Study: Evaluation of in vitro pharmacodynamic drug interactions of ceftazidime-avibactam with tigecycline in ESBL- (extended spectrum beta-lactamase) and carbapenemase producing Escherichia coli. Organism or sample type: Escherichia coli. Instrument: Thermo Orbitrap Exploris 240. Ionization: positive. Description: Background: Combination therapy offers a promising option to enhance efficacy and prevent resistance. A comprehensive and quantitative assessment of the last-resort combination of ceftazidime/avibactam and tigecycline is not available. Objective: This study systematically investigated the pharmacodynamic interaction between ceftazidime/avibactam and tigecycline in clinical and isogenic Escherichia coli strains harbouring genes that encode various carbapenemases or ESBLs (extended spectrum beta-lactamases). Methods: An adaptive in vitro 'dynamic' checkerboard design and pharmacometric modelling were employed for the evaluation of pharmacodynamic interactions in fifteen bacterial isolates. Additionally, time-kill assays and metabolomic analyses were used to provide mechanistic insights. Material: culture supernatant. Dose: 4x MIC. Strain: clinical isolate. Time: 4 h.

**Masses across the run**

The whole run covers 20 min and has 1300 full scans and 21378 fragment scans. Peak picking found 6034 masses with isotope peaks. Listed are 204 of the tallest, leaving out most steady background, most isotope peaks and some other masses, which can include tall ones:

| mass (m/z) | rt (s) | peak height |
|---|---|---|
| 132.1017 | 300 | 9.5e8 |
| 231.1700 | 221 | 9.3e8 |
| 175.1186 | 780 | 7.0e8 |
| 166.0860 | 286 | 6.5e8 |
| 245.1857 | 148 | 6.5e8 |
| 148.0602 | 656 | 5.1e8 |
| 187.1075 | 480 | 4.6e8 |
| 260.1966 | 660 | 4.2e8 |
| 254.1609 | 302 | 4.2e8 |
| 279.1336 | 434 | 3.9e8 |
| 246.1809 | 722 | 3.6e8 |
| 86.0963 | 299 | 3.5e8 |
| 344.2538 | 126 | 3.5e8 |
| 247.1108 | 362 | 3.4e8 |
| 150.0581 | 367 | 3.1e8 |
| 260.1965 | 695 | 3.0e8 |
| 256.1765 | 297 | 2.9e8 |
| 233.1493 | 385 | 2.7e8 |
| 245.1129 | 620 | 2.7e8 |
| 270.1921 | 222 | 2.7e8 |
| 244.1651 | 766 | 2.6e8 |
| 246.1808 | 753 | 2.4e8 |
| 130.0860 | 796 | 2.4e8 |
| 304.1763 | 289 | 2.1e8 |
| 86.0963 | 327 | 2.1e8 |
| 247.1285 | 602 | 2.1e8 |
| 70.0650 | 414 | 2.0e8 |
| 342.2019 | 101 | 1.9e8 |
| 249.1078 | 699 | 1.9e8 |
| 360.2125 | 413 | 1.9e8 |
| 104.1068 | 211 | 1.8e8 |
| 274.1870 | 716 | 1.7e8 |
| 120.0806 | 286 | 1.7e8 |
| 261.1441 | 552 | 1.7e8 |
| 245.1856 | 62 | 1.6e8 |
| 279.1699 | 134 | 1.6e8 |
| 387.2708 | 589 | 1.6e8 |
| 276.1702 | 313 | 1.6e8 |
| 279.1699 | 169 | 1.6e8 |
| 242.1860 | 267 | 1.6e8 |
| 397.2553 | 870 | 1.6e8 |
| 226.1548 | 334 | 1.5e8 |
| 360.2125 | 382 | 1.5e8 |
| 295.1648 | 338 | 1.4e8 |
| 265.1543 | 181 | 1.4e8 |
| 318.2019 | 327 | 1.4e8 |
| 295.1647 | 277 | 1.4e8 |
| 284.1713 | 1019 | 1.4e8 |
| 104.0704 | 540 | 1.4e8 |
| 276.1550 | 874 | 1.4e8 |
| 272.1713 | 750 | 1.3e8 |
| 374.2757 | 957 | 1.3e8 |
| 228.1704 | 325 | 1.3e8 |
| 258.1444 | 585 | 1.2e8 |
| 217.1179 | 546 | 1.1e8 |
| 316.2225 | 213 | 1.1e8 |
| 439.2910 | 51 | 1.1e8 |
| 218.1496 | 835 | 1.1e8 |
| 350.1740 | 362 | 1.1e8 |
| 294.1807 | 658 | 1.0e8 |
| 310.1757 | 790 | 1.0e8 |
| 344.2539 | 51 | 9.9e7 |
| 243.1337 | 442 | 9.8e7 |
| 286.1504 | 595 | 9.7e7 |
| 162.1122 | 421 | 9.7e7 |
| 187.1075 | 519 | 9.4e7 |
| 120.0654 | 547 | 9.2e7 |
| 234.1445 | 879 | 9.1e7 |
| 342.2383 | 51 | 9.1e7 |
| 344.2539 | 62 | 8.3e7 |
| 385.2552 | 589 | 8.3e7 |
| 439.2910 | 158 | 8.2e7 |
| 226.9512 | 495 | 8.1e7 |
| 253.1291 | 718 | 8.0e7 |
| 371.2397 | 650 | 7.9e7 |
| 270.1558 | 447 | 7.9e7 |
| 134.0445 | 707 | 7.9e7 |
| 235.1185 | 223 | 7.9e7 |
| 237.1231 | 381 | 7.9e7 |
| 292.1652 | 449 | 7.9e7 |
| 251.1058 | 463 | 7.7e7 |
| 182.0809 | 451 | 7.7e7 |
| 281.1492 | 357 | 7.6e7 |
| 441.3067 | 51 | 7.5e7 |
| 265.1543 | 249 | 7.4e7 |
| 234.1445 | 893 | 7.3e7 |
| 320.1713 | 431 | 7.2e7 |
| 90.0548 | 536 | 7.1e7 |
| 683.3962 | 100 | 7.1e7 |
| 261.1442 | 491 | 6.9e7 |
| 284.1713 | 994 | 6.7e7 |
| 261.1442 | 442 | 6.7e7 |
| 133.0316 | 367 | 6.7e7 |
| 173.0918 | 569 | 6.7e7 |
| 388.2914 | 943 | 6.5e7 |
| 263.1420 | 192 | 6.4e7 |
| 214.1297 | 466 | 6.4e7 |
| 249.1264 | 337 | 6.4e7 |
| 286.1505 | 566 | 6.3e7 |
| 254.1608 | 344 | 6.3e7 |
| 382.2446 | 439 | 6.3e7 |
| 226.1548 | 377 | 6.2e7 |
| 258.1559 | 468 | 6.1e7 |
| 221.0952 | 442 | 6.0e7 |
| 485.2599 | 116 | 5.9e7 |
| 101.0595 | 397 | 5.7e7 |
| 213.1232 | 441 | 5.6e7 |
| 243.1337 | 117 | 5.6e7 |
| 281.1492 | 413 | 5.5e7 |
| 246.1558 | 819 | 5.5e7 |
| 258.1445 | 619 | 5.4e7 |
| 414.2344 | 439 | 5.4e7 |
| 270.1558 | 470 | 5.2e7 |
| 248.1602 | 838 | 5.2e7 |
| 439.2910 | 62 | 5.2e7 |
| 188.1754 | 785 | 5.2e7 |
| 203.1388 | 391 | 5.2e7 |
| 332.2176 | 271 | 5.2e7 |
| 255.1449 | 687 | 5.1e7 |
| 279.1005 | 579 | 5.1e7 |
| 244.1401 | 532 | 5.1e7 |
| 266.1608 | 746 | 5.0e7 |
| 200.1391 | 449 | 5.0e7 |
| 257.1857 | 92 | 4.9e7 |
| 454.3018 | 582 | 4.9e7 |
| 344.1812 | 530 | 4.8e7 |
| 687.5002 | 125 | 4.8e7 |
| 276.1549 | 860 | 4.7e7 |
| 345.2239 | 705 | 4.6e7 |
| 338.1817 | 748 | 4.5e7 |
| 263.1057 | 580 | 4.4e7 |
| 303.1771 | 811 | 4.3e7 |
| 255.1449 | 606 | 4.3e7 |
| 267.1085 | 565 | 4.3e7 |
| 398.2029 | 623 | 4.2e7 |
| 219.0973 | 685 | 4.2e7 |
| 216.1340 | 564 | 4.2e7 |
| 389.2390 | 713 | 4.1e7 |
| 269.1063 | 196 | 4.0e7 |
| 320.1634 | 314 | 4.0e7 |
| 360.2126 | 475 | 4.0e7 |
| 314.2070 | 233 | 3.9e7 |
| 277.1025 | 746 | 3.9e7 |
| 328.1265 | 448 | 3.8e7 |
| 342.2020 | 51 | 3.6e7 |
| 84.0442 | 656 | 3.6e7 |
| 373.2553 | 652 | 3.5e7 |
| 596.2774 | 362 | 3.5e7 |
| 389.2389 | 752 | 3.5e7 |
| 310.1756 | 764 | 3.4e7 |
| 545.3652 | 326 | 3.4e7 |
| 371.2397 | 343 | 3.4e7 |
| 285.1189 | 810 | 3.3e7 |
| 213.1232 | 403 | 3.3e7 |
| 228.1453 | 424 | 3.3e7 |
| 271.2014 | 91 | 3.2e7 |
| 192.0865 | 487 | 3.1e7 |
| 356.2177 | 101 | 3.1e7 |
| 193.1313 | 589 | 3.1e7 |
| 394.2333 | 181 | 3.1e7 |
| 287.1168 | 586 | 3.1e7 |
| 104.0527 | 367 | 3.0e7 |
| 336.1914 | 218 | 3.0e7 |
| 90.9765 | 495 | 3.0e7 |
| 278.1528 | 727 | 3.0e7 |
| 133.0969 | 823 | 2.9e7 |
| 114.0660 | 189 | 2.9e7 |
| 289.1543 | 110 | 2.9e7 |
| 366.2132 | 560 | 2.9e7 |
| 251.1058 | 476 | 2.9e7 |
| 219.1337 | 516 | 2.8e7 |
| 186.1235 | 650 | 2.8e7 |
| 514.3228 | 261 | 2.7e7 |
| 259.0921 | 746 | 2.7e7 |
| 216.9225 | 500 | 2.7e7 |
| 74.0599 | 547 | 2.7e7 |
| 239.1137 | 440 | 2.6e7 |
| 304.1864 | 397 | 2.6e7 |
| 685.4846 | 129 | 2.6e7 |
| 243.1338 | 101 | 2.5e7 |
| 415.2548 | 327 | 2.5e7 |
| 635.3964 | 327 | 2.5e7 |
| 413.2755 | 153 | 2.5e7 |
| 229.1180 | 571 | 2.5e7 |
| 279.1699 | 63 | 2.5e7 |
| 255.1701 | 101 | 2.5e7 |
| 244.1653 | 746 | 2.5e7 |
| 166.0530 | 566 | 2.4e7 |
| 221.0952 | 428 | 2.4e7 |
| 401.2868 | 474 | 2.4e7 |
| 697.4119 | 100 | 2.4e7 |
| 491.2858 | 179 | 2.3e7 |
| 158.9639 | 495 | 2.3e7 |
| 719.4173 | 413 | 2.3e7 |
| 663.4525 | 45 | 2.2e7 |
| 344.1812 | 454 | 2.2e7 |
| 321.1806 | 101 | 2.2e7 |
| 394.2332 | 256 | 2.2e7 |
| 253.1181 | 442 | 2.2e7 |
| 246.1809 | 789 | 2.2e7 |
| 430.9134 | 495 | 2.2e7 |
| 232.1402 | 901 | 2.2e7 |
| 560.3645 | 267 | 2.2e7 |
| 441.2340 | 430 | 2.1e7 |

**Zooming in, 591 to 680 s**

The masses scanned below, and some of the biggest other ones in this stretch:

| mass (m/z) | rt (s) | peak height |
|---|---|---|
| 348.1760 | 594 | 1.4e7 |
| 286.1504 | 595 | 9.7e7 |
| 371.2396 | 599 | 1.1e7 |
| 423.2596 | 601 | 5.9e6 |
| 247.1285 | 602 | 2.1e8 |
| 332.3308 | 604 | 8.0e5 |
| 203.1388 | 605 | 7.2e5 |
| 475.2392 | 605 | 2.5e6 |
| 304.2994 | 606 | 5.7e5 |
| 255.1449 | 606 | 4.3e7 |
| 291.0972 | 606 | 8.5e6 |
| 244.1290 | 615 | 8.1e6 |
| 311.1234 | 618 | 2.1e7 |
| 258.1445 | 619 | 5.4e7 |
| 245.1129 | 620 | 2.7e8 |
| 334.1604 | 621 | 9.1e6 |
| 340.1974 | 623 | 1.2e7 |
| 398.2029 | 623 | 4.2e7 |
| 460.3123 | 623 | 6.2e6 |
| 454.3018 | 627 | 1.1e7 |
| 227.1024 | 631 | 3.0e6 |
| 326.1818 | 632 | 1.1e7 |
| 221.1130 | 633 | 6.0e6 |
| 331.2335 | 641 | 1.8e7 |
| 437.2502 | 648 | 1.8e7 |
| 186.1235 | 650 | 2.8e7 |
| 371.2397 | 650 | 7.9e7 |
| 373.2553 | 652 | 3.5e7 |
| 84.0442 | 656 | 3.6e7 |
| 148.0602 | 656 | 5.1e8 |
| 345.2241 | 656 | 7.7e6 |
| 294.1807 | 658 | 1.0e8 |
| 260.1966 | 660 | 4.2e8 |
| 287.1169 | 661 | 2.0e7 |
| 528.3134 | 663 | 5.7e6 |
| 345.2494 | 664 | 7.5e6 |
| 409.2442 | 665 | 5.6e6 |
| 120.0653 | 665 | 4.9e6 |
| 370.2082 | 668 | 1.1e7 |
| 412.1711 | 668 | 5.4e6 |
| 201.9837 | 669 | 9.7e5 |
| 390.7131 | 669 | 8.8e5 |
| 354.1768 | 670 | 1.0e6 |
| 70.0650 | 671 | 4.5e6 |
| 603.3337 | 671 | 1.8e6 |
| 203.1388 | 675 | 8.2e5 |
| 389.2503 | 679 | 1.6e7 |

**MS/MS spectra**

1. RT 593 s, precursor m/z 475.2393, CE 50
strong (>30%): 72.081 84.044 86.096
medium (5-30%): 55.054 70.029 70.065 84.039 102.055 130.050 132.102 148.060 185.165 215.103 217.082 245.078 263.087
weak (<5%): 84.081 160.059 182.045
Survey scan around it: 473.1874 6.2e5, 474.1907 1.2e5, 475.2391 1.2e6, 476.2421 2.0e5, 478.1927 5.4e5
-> Likely formula C20H34N4O9 ([M+H]+, ion C20H35N4O9+). Class: Polypeptides.
Annotated peaks: 263.087: C9H15N2O7+ | 217.082: C8H13N2O5+ | 215.103: C9H15N2O4+ | 185.165: C10H21N2O+ | 182.045: C8H8NO4+ | 148.060: C5H10NO4+ | 132.102: C6H14NO2+ | 130.050: C5H8NO3+ | 102.055: C4H8NO2+ | 86.096: C5H12N+ | 84.081: C5H10N+ | 84.044: C4H6NO+ | 72.081: C4H10N+ | 70.065: C4H8N+ | 70.029: C3H4NO+ | 55.054: C4H7+

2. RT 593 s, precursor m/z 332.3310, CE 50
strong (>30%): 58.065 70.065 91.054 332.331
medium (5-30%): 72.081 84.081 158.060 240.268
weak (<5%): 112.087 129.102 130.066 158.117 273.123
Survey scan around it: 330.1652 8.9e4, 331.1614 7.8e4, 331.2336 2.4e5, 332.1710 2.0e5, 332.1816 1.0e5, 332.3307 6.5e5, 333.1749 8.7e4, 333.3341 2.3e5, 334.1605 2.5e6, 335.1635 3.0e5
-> Composition C23H42N+; not identified further. Class: Benzene and substituted derivatives.
Annotated peaks: 332.331: C23H42N+ precursor | 240.268: C16H34N+ (loss of C7H8) | 91.054: C7H7+ | 84.081: C5H10N+ | 72.081: C4H10N+ | 70.065: C4H8N+ | 58.065: C3H8N+

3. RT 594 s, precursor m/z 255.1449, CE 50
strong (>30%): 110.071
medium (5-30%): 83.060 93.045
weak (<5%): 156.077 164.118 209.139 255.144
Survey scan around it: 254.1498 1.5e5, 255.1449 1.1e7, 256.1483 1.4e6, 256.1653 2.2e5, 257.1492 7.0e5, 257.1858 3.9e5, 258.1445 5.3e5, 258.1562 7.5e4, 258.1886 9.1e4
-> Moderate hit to histidyl-dl-valine, CC(C)C(NC(=O)C(N)Cc1c[nH]cn1)C(=O)O; C11H18N4O3 as [M+H]+. The formula is firmer than the structure. Class: Carboxylic acids and derivatives.
Annotated peaks: 255.144: C11H19N4O3+ precursor | 209.139: C10H17N4O+ (loss of CH2O2) | 164.118: C9H14N3+ (loss of C2H5NO3) | 156.077: C6H10N3O2+ (loss of C5H9NO) | 110.071: C5H8N3+ (loss of C6H11NO3) | 93.045: C5H5N2+ (loss of C6H14N2O3) | 83.060: C4H7N2+ (loss of C7H12N2O3)

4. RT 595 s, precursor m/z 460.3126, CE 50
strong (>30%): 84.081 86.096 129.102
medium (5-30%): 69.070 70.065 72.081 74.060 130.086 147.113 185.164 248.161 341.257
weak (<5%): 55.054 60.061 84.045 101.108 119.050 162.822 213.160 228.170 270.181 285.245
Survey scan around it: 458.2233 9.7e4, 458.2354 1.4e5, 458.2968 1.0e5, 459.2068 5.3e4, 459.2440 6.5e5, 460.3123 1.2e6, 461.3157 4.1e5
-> Likely formula C21H41N5O6 ([M+H]+, ion C21H42N5O6+).
Annotated peaks: 248.161: C10H22N3O4+ | 185.164: C10H21N2O+ | 147.113: C6H15N2O2+ | 130.086: C6H12NO2+ | 129.102: C6H13N2O+ | 86.096: C5H12N+ | 84.081: C5H10N+ | 74.060: C3H8NO+ | 72.081: C4H10N+ | 70.065: C4H8N+ | 69.070: C5H9+
Candidates for C21H41N5O6 [M+H]+, with the chance of each: CC(C)CC(NC(=O)C(NC(=O)C(N)CCCCN)C(C)C)C(=O)NC(C(=O)O)C(C)O (in silico): 0.08 | CCC(C)C(NC(=O)C(NC(=O)C(N)CCCCN)C(C)C)C(=O)NC(C(=O)O)C(C)O (in silico): 0.03 | something else: 0.89

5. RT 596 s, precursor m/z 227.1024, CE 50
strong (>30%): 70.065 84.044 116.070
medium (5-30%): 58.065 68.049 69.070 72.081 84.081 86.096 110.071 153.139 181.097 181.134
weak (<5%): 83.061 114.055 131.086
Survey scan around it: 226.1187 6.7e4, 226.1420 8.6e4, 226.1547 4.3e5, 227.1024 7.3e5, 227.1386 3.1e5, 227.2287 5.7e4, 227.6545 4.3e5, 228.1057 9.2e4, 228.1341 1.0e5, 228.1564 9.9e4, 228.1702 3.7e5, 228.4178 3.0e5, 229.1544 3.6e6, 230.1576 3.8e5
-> [M+H]+ of C10H14N2O4. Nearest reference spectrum PyroGlu-Pro, C1CCN(C(=O)C2CCC(=O)N2)C1C(=O)O; the fit is partial, so an isomer is as likely. Compound class: Organic acids and derivatives / Carboxylic acids and derivatives.
Annotated peaks: 181.097: C9H13N2O2+ (loss of CH2O2) | 116.070: C5H10NO2+ (loss of C5H5NO2) | 84.081: C5H10N+ (loss of C5H5NO4) | 84.044: C4H6NO+ (loss of C6H9NO3) | 70.065: C4H8N+ (loss of C6H7NO4)

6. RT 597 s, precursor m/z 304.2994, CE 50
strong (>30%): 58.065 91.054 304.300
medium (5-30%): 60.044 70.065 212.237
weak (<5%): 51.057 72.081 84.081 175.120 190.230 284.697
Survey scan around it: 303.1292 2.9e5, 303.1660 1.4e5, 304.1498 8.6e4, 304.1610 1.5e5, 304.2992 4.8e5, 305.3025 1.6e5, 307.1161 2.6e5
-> Composition C21H38N+; not identified further. Class: Benzene and substituted derivatives.
Annotated peaks: 304.300: C21H38N+ precursor | 212.237: C14H30N+ (loss of C7H8) | 91.054: C7H7+ | 72.081: C4H10N+ | 70.065: C4H8N+ | 58.065: C3H8N+

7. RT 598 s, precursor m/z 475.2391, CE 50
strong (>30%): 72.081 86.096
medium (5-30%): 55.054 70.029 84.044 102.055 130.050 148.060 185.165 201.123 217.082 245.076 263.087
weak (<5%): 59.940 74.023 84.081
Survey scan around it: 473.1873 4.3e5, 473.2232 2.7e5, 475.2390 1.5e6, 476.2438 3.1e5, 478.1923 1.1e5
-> Likely formula C20H34N4O9 ([M+H]+, ion C20H35N4O9+). Class: Polypeptides.
Annotated peaks: 263.087: C9H15N2O7+ | 245.076: C9H13N2O6+ | 217.082: C8H13N2O5+ | 201.123: C9H17N2O3+ | 185.165: C10H21N2O+ | 148.060: C5H10NO4+ | 130.050: C5H8NO3+ | 102.055: C4H8NO2+ | 86.096: C5H12N+ | 84.044: C4H6NO+ | 74.023: C2H4NO2+ | 72.081: C4H10N+ | 70.029: C3H4NO+ | 55.054: C4H7+

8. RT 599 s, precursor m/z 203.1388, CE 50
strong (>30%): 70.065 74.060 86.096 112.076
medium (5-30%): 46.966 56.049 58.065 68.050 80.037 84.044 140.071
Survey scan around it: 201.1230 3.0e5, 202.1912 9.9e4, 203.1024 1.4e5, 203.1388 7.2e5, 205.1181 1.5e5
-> Composition C9H19N2O3+; not identified further. Class: Carboxylic acids and derivatives.
Annotated peaks: 140.071: C7H10NO2+ | 112.076: C6H10NO+ (loss of C3H9NO2) | 86.096: C5H12N+ (loss of C4H7NO3) | 84.044: C4H6NO+ (loss of C5H13NO2) | 80.037: C4H4N2+• | 74.060: C3H8NO+ (loss of C6H11NO2) | 70.065: C4H8N+ (loss of C5H11NO3) | 68.050: C4H6N+ (loss of C5H13NO3) | 58.065: C3H8N+ (loss of C6H11NO3) | 56.049: C3H6N+ (loss of C6H13NO3)

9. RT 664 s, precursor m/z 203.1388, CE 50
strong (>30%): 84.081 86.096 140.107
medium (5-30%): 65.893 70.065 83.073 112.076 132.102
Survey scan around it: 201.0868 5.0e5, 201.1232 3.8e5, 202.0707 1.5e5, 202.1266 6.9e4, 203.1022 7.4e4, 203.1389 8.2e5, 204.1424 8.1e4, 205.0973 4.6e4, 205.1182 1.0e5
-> Composition C9H19N2O3+; not identified further.
Annotated peaks: 140.107: C8H14NO+ (loss of CH5NO2) | 132.102: C6H14NO2+ (loss of C3H5NO) | 112.076: C6H10NO+ (loss of C3H9NO2) | 86.096: C5H12N+ (loss of C4H7NO3) | 84.081: C5H10N+ (loss of C4H9NO3) | 70.065: C4H8N+ (loss of C5H11NO3)

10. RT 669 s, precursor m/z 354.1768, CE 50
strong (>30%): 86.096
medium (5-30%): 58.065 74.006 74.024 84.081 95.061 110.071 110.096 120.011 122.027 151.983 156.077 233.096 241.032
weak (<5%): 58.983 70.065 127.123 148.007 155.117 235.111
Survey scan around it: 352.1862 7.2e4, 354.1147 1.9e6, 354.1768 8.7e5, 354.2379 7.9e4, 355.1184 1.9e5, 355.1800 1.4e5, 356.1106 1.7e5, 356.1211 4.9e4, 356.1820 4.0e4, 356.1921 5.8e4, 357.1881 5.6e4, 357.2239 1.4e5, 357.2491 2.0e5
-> Tentative formulas, best first: C15H24N5O5+, score 0.53. The first would be C15H23N5O5 as [M+H]+. Assuming C15H24N5O5+: fragment formulas: 156.077 C6H10N3O2+, 110.096 C7H12N+, 110.071 C5H8N3+, 95.061 C5H7N2+, 86.096 C5H12N+, 84.081 C5H10N+, 74.024 C2H4NO2+, 70.065 C4H8N+, 58.065 C3H8N+. The spectrum may be mixed.

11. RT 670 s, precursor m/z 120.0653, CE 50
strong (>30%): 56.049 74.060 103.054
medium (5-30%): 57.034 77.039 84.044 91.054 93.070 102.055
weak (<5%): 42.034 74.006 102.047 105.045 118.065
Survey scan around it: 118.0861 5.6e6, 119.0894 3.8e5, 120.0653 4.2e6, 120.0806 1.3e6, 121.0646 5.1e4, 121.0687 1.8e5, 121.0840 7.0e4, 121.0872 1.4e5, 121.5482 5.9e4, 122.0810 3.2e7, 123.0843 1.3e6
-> Composition C4H10NO3+; not identified further. Class: Carboxylic acids and derivatives.
Annotated peaks: 102.055: C4H8NO2+ (loss of H2O) | 84.044: C4H6NO+ (loss of 2 H2O) | 74.060: C3H8NO+ (loss of CH2O2) | 57.034: C3H5O+ (loss of CH5NO2) | 56.049: C3H6N+ (loss of CH2O2 + H2O) | 42.034: C2H4N+ (loss of C2H6O3)

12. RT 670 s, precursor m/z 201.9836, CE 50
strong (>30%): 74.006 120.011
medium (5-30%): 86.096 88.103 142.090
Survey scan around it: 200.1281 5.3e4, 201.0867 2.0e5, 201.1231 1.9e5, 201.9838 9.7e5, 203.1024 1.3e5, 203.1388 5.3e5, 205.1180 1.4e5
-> Likely Cysteine-S-sulfate, NC(CSS(=O)(=O)O)C(=O)O (C3H7NO5S2, [M+H]+). Class: Carboxylic acids and derivatives.
Annotated peaks: 120.011: C3H6NO2S+ (loss of H2O3S) | 74.006: C2H4NS+ (loss of CH4O5S)
Candidates for C3H7NO5S2 [M+H]+, with the chance of each: Cysteine-S-sulfate, NC(CSS(=O)(=O)O)C(=O)O: 0.86 | something else: 0.14

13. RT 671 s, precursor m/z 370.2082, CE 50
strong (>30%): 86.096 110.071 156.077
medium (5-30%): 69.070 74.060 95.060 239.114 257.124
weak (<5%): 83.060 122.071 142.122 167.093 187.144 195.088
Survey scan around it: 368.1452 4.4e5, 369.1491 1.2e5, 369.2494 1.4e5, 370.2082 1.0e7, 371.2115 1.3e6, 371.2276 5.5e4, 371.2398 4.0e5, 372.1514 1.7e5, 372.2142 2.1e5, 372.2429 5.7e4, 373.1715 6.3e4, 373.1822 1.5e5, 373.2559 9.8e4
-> Tentatively CCC(C)C(N)C(=O)NC(C(=O)NC(Cc1cnc[nH]1)C(=O)O)C(C)O or a related isomer (C16H27N5O5, [M+H]+). Class: Polypeptides.
Annotated peaks: 257.124: C10H17N4O4+ (loss of C6H11NO) | 239.114: C10H15N4O3+ (loss of C6H13NO2) | 156.077: C6H10N3O2+ | 110.071: C5H8N3+ | 95.060: C5H7N2+ | 86.096: C5H12N+ | 83.060: C4H7N2+ | 74.060: C3H8NO+ | 69.070: C5H9+
Candidates for C16H27N5O5 [M+H]+, with the chance of each: CCC(C)C(N)C(=O)NC(C(=O)NC(Cc1cnc[nH]1)C(=O)O)C(C)O: 0.39 | CC(C)CC(N)C(=O)NC(C(=O)NC(Cc1cnc[nH]1)C(=O)O)C(C)O: 0.03 | something else: 0.58

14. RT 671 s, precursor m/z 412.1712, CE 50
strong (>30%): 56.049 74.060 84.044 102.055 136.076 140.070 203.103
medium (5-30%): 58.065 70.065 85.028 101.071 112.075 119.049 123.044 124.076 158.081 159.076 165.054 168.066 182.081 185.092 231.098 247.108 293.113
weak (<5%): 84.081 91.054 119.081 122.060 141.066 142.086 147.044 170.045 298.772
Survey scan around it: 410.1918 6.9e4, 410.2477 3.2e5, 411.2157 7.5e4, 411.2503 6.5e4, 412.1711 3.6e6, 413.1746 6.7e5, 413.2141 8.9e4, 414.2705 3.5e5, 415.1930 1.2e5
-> Tentatively Thr-Glu-Tyr, CC(O)C(N)C(=O)NC(CCC(=O)O)C(=O)NC(Cc1ccc(O)cc1)C(=O)O or a related isomer (C18H25N3O8, [M+H]+).
Annotated peaks: 293.113: C14H17N2O5+ (loss of C4H9NO3) | 247.108: C13H15N2O3+ (loss of C5H11NO5) | 231.098: C9H15N2O5+ (loss of C9H11NO3) | 203.103: C8H15N2O4+ | 185.092: C8H13N2O3+ | 182.081: C9H12NO3+ | 170.045: C7H8NO4+ | 168.066: C8H10NO3+ | 165.054: C9H9O3+ | 159.076: C6H11N2O3+ | 158.081: C7H12NO3+ | 147.044: C9H7O2+ | 141.066: C6H9N2O2+ | 140.070: C7H10NO2+ | 136.076: C8H10NO+ | 124.076: C7H10NO+ | 123.044: C7H7O2+ | 122.060: C7H8NO+ | 119.049: C8H7O+ | 112.075: C6H10NO+ | 102.055: C4H8NO2+ | 101.071: C4H9N2O+ | 91.054: C7H7+ | 85.028: C4H5O2+ | 84.044: C4H6NO+ | 74.060: C3H8NO+ | 70.065: C4H8N+ | 58.065: C3H8N+ | 56.049: C3H6N+
Candidates for C18H25N3O8 [M+H]+, with the chance of each: Thr-Glu-Tyr, CC(O)C(N)C(=O)NC(CCC(=O)O)C(=O)NC(Cc1ccc(O)cc1)C(=O)O: 0.40 | Glu-Thr-Tyr, CC(O)C(NC(=O)C(N)CCC(=O)O)C(=O)NC(Cc1ccc(O)cc1)C(=O)O: 0.04 | something else: 0.56

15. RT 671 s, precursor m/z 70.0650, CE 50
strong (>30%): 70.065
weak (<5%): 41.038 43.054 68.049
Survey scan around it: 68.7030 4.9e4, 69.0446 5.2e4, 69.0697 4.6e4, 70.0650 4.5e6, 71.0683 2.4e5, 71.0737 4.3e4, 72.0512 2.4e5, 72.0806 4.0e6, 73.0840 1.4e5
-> Composition C4H8N+; not identified further. May be an in-source fragment.
Annotated peaks: 70.065: C4H8N+ precursor | 43.054: C3H7+ (loss of HCN) | 41.038: C3H5+ (loss of CH3N)

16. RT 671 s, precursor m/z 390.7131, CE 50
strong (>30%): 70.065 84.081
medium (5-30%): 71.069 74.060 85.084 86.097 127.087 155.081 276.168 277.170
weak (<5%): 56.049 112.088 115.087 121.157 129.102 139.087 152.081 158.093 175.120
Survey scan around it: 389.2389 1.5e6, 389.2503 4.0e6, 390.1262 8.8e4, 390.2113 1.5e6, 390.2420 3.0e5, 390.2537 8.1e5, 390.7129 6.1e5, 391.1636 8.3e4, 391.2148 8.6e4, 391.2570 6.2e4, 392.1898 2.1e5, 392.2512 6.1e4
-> By mass alone: 155.081 C7H11N2O2+, 127.087 C6H11N2O+, 86.097 C5H12N+, 84.081 C5H10N+, 74.060 C3H8NO+, 70.065 C4H8N+. The spectrum may be mixed.

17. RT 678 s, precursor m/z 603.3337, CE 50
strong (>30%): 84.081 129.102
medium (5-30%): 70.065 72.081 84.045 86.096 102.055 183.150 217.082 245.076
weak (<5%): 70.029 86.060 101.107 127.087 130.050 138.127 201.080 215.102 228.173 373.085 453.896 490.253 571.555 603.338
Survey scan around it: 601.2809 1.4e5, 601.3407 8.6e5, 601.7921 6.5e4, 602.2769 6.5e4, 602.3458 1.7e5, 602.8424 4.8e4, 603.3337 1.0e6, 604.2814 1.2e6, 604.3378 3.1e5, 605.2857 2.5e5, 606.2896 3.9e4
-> Composition C26H47N6O10+; not identified further.
Annotated peaks: 603.338: C26H47N6O10+ precursor | 245.076: C9H13N2O6+ | 183.150: C10H19N2O+ | 129.102: C6H13N2O+ | 102.055: C4H8NO2+ | 86.096: C5H12N+ | 84.081: C5H10N+ | 84.045: C4H6NO+ | 72.081: C4H10N+ | 70.065: C4H8N+ | 70.029: C3H4NO+

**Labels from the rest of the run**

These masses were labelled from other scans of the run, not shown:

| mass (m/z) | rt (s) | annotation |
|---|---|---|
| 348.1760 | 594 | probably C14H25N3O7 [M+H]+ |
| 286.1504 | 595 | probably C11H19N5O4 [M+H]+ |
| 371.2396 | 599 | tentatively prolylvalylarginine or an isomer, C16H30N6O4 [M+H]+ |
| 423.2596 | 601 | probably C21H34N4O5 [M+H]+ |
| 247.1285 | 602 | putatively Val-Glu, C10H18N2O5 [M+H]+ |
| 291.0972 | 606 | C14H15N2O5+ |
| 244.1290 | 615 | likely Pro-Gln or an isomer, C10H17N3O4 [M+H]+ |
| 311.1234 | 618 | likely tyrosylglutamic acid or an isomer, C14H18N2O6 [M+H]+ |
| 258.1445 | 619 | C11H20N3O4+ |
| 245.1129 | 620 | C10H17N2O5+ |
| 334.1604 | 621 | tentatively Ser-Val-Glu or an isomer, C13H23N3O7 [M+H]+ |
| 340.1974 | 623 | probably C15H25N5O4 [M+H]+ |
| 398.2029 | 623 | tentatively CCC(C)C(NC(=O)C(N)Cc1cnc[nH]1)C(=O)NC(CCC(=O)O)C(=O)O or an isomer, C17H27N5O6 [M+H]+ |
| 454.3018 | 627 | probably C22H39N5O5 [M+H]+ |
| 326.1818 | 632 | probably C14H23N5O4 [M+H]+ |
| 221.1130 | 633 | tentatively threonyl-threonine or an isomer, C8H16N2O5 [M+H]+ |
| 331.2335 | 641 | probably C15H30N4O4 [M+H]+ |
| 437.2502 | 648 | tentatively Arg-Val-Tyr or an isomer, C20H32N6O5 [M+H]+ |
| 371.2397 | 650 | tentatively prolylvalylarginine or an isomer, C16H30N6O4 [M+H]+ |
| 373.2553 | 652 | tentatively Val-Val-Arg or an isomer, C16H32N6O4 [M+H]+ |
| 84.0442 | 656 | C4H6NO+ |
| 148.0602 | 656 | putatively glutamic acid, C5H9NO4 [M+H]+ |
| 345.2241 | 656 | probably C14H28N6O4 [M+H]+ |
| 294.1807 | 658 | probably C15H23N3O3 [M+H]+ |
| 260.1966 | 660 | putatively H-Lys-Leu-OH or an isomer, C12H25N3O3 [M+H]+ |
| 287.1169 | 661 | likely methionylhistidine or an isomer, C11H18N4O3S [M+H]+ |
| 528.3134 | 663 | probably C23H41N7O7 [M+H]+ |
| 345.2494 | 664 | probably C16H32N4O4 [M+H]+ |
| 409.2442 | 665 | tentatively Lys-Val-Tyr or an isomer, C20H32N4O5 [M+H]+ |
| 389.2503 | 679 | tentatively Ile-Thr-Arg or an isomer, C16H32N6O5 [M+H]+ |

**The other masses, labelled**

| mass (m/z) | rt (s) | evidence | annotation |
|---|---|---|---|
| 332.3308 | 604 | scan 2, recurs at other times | C23H42N+ (perhaps background, or a peak's tail) |
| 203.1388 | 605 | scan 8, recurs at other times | C9H19N2O3+ (perhaps background, or a peak's tail) |
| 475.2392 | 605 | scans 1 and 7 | probably C20H34N4O9 [M+H]+ |
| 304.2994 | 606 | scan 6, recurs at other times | C21H38N+ (perhaps background, or a peak's tail) |
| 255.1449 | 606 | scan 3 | tentatively histidyl-dl-valine or an isomer, C11H18N4O3 [M+H]+ |
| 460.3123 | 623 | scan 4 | probably C21H41N5O6 [M+H]+ |
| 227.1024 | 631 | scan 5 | tentatively PyroGlu-Pro or an isomer, C10H14N2O4 [M+H]+ |
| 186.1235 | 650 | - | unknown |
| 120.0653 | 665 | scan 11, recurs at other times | C4H10NO3+ (perhaps background, or a peak's tail) |
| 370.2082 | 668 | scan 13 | tentatively CCC(C)C(N)C(=O)NC(C(=O)NC(Cc1cnc[nH]1)C(=O)O)C(C)O or an isomer, C16H27N5O5 [M+H]+ |
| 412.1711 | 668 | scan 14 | tentatively Thr-Glu-Tyr or an isomer, C18H25N3O8 [M+H]+ |
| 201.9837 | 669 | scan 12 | likely Cysteine-S-sulfate, C3H7NO5S2 [M+H]+ |
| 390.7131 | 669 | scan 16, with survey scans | probably an isotope peak of 390.2113 |
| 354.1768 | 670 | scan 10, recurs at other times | unknown (perhaps background, or a peak's tail) |
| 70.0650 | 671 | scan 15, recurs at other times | C4H8N+ (perhaps background, or a peak's tail) |
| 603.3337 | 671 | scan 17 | C26H47N6O10+ |
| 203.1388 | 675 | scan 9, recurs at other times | C9H19N2O3+ (perhaps background, or a peak's tail) |